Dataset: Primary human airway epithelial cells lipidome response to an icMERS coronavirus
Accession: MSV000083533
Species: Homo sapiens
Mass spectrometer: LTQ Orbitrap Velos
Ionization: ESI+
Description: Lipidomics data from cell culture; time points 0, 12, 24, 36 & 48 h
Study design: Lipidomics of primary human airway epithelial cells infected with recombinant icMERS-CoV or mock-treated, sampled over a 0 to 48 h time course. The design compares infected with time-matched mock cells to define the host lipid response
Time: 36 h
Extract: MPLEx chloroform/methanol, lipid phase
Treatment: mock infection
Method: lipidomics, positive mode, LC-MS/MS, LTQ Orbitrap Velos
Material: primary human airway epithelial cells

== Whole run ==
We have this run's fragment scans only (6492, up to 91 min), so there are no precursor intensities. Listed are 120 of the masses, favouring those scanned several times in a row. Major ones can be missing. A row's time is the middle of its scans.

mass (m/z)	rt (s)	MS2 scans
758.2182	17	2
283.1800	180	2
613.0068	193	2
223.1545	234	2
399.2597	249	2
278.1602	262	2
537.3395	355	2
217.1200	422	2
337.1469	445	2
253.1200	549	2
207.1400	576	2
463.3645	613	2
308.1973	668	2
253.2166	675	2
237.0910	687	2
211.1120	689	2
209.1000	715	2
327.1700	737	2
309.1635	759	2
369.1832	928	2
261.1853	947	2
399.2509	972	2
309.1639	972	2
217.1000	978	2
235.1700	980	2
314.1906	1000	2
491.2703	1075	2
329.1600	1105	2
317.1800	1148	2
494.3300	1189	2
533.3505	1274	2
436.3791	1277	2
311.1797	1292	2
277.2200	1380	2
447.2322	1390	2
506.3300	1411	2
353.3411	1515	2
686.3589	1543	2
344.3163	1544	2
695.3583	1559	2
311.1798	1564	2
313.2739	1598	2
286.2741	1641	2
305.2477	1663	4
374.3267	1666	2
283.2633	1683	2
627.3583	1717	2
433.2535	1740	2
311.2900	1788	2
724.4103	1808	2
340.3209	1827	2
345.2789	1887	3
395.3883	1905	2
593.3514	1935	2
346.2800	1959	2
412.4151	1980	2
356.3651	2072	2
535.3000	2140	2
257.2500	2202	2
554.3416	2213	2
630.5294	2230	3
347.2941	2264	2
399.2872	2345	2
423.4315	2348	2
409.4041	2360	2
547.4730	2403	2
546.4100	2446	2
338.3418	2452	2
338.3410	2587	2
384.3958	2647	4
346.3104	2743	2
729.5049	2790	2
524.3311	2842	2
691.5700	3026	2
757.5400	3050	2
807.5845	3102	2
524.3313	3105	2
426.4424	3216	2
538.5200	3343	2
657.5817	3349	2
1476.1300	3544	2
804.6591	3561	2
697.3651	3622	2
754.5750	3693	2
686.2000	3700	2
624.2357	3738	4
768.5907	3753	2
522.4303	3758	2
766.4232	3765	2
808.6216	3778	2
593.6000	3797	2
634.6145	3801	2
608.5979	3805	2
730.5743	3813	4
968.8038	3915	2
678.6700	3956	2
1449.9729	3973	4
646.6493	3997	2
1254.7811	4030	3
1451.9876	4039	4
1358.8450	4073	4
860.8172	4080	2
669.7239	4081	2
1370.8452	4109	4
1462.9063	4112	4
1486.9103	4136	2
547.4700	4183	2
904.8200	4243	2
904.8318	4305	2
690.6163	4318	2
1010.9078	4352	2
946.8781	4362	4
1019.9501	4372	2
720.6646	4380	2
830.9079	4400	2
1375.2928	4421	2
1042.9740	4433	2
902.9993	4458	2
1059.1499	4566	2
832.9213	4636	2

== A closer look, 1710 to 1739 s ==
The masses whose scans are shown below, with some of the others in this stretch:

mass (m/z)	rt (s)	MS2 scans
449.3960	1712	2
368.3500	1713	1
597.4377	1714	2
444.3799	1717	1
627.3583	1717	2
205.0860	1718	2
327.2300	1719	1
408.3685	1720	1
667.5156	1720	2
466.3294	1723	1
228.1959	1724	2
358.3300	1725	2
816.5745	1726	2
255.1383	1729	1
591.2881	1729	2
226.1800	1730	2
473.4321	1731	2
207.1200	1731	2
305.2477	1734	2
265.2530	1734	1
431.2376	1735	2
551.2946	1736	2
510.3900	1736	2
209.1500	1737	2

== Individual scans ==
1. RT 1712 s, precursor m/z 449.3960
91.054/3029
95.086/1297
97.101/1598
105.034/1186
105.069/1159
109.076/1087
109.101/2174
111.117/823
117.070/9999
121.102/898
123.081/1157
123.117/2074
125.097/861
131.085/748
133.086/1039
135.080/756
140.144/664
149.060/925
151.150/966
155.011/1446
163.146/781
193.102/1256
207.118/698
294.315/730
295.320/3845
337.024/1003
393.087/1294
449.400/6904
Low-mass fragments fit 140.144 C9H18N+, 131.085 C10H11+, 125.097 C8H13O+, 123.117 C9H15+, 123.081 C8H11O+, 121.102 C9H13+, 117.070 C9H9+, 111.117 C8H15+, 109.101 C8H13+, 109.076 C6H9N2+, 105.069 C8H9+, 97.101 C7H13+, 95.086 C7H11+, 91.054 C7H7+. Possible markers: 91.054 (benzyl or tropylium).

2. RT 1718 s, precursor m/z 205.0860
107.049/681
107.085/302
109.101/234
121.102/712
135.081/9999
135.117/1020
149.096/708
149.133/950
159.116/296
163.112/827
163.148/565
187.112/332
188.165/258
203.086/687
Ion formula probably C12H13O3+.
Annotated peaks:
  149.096 C10H13O+ (loss of C2O2)
  135.081 C9H11O+ (loss of C3H2O2)
  121.102 C9H13+ (loss of C3O3)
  107.049 C7H7O+ (loss of C5H6O2)

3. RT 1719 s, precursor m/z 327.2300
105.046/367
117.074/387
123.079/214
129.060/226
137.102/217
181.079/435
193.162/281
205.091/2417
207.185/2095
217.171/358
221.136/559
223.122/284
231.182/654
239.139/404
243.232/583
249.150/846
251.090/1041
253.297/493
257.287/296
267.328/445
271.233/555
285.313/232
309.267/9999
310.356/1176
Ion formula probably C20H32NaO2+. This ion alone may not settle the call. Much of the strong signal is not assigned to this ion.

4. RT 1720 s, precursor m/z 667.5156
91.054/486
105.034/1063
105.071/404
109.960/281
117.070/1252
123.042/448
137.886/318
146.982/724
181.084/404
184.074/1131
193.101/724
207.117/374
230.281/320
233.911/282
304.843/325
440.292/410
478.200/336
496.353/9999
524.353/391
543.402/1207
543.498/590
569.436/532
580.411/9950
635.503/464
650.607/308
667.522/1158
Candidate ion formulas, none certain: C36H73N2NaO5P+ 0.11. Low-mass fragments fit 117.070 C9H9+.

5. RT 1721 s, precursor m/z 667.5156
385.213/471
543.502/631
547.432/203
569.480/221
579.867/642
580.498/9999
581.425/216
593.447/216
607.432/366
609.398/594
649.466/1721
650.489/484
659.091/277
Candidate ion formulas, none certain: C40H67N4O4+ 0.43.

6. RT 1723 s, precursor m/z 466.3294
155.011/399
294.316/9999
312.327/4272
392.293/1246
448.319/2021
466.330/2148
C23H49NO6P+; most likely C23H48NO6P as [M+H]+. No structure assigned.
Annotated peaks:
  466.330 C23H49NO6P+ (precursor)
  448.319 C23H47NO5P+ (loss of H2O)
  392.293 C20H43NO4P+ (loss of C3H6O2)
  312.327 C20H42NO+
  294.316 C20H40N+

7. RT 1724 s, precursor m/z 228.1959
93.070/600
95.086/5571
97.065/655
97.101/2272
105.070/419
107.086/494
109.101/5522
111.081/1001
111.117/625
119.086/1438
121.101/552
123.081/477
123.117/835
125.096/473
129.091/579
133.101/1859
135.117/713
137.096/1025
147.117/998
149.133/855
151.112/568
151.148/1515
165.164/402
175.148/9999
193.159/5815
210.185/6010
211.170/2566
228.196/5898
Ion formula C13H26NO2+; adduct and structure open. Likely class: Fatty Acyls.
Annotated peaks:
  228.196 C13H26NO2+ (precursor)
  211.170 C13H23O2+ (loss of NH3)
  210.185 C13H24NO+ (loss of H2O)
  193.159 C13H21O+ (loss of H2O + NH3)
  175.148 C13H19+ (loss of 2 H2O + NH3)
  165.164 C12H21+ (loss of CH5NO2)
  151.148 C11H19+ (loss of C2H7NO2)
  151.112 C10H15O+
  149.133 C11H17+
  147.117 C11H15+
  135.117 C10H15+
  133.101 C10H13+
  129.091 C7H13O2+ (loss of C6H13N)
  125.096 C8H13O+
  123.117 C9H15+
  123.081 C8H11O+
  121.101 C9H13+
  119.086 C9H11+
  111.117 C8H15+
  111.081 C7H11O+
  109.101 C8H13+
  107.086 C8H11+
  105.070 C8H9+
  97.101 C7H13+
  97.065 C6H9O+
  95.086 C7H11+
  93.070 C7H9+

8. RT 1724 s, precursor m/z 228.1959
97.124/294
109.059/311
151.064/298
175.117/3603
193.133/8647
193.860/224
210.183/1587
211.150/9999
Ion formula C13H26NO2+; adduct and structure open. A better scan would help confirm this. Much of the strong signal is not assigned to this ion.

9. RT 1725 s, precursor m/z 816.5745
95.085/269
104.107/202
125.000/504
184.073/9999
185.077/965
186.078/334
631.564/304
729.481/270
Lipid PS 38:2 (C44H82NO10P, [M+H]+); chains and positions are not fixed.
Annotated peaks:
  184.073 C5H15NO4P+
  125.000 C2H6O4P+

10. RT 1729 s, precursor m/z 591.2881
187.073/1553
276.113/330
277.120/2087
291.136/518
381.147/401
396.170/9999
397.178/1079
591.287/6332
Candidate ion formulas, none certain: C28H44N2NaO10+ 0.12.

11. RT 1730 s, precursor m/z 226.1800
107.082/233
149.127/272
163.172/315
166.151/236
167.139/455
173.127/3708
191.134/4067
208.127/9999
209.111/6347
Ion formula C13H24NO2+; adduct and structure open. A better scan would help confirm this. Much of the strong signal is not assigned to this ion.

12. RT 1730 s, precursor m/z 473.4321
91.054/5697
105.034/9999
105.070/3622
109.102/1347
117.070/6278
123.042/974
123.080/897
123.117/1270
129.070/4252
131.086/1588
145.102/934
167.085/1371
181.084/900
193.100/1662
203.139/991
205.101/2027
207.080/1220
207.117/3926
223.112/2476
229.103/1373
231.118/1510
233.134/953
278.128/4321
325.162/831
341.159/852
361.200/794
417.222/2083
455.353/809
Candidate ion formulas, none certain: C27H57N2O4+ 0.30. Low-mass fragments fit 145.102 C11H13+, 131.086 C10H11+, 129.070 C10H9+, 123.117 C9H15+, 117.070 C9H9+, 109.102 C8H13+, 105.070 C8H9+, 91.054 C7H7+. Possible markers: 91.054 (benzyl or tropylium).

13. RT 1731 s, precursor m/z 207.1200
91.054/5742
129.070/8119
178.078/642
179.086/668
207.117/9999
Candidate ion formulas, none certain: C13H19S+ 0.64. Under C13H19S+: assigned product ions: 129.070 C10H9+, 91.054 C7H7+.

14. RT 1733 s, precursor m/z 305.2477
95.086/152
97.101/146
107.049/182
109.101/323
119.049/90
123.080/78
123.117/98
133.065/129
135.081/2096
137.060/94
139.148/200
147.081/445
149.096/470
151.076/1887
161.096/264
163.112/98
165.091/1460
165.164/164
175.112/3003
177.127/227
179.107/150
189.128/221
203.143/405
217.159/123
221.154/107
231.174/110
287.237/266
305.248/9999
Ion formula C20H33O2+; adduct and structure open.
Annotated peaks:
  305.248 C20H33O2+ (precursor)
  287.237 C20H31O+ (loss of H2O)
  217.159 C15H21O+ (loss of C5H12O)
  203.143 C14H19O+
  189.128 C13H17O+
  179.107 C11H15O2+
  177.127 C12H17O+
  175.112 C12H15O+
  165.164 C12H21+
  165.091 C10H13O2+
  161.096 C11H13O+
  151.076 C9H11O2+
  149.096 C10H13O+
  147.081 C10H11O+
  139.148 C10H19+
  135.081 C9H11O+
  133.065 C9H9O+
  109.101 C8H13+
  107.049 C7H7O+
  97.101 C7H13+
  95.086 C7H11+

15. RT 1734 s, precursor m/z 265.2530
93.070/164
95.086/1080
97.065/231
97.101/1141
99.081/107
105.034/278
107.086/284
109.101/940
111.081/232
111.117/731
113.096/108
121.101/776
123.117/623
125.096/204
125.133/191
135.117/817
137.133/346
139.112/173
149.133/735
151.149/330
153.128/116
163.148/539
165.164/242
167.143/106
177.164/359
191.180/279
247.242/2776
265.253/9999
Ion formula C18H33O+; adduct and structure open. Likely class: Fatty Acyls.
Annotated peaks:
  265.253 C18H33O+ (precursor)
  247.242 C18H31+ (loss of H2O)
  191.180 C14H23+ (loss of C4H10O)
  177.164 C13H21+ (loss of C5H12O)
  165.164 C12H21+
  163.148 C12H19+
  153.128 C10H17O+
  151.149 C11H19+
  149.133 C11H17+
  139.112 C9H15O+
  137.133 C10H17+
  135.117 C10H15+
  125.133 C9H17+
  125.096 C8H13O+
  123.117 C9H15+
  121.101 C9H13+
  111.117 C8H15+
  111.081 C7H11O+
  109.101 C8H13+
  107.086 C8H11+
  97.101 C7H13+
  97.065 C6H9O+
  95.086 C7H11+
  93.070 C7H9+

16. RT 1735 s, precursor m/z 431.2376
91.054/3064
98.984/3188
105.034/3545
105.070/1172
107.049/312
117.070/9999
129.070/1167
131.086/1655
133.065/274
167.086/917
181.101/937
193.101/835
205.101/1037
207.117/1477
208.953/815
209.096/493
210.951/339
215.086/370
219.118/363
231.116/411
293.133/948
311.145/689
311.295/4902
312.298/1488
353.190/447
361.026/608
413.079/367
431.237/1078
Low-mass fragments fit 131.086 C10H11+, 129.070 C10H9+, 117.070 C9H9+, 105.070 C8H9+, 91.054 C7H7+. Possible markers: 91.054 (benzyl or tropylium).

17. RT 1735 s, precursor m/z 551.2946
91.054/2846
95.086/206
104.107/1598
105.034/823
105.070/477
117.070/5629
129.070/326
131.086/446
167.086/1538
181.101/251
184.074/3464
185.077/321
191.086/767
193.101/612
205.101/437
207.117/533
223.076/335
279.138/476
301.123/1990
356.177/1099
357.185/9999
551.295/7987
Candidate ion formulas, none certain: C28H43N2O9+ 0.08. Low-mass fragments fit 117.070 C9H9+, 104.107 C5H14NO+, 91.054 C7H7+. Possible markers: 104.107 (choline), 91.054 (benzyl or tropylium).

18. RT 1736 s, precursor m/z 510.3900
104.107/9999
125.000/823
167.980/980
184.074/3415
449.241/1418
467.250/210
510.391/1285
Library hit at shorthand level: LPC O-18:0 | C26H56NO6P | [M+H]+. The spectrum gives chain length, not branching or attachment site.
Annotated peaks:
  510.391 C26H57NO6P+ (precursor)
  184.074 C5H15NO4P+
  125.000 C2H6O4P+
  104.107 C5H14NO+

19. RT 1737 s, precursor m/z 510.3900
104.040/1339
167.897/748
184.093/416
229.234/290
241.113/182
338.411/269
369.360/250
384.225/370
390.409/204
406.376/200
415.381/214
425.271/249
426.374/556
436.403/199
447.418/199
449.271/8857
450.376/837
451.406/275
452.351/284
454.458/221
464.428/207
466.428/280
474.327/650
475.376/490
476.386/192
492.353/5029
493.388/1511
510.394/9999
Ion formula C26H57NO6P+; adduct and structure open. A better scan would help confirm this.

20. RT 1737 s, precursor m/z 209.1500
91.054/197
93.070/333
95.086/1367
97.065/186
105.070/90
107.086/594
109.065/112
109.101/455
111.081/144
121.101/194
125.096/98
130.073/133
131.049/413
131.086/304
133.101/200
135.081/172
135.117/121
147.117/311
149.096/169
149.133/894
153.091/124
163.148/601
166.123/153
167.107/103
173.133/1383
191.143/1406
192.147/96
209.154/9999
Not annotated.

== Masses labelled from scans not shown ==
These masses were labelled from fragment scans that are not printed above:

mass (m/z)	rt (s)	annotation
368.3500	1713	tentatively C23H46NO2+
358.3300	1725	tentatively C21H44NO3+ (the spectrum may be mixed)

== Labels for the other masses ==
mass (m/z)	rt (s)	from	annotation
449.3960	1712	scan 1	unknown
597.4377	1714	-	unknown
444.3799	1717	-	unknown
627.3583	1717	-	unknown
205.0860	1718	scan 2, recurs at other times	tentatively C12H13O3+ (perhaps background, or a peak's tail)
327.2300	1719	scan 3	tentatively C20H32NaO2+ (the spectrum may be mixed)
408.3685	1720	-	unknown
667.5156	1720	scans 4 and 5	unknown
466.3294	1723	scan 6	probably C23H48NO6P [M+H]+
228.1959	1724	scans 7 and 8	C13H26NO2+
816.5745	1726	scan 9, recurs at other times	PS 38:2, C44H82NO10P [M+H]+ (perhaps background, or a peak's tail)
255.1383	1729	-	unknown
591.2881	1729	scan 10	unknown
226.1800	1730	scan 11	probably C13H24NO2+ (the spectrum may be mixed)
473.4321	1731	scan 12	unknown
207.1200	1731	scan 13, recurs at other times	unknown (perhaps background, or a peak's tail)
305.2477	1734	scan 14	C20H33O2+
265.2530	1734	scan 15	C18H33O+
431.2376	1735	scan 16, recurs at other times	unknown (perhaps background, or a peak's tail)
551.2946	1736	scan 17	unknown
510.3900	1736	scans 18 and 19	putatively LPC O-18:0, C26H56NO6P [M+H]+
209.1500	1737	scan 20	unknown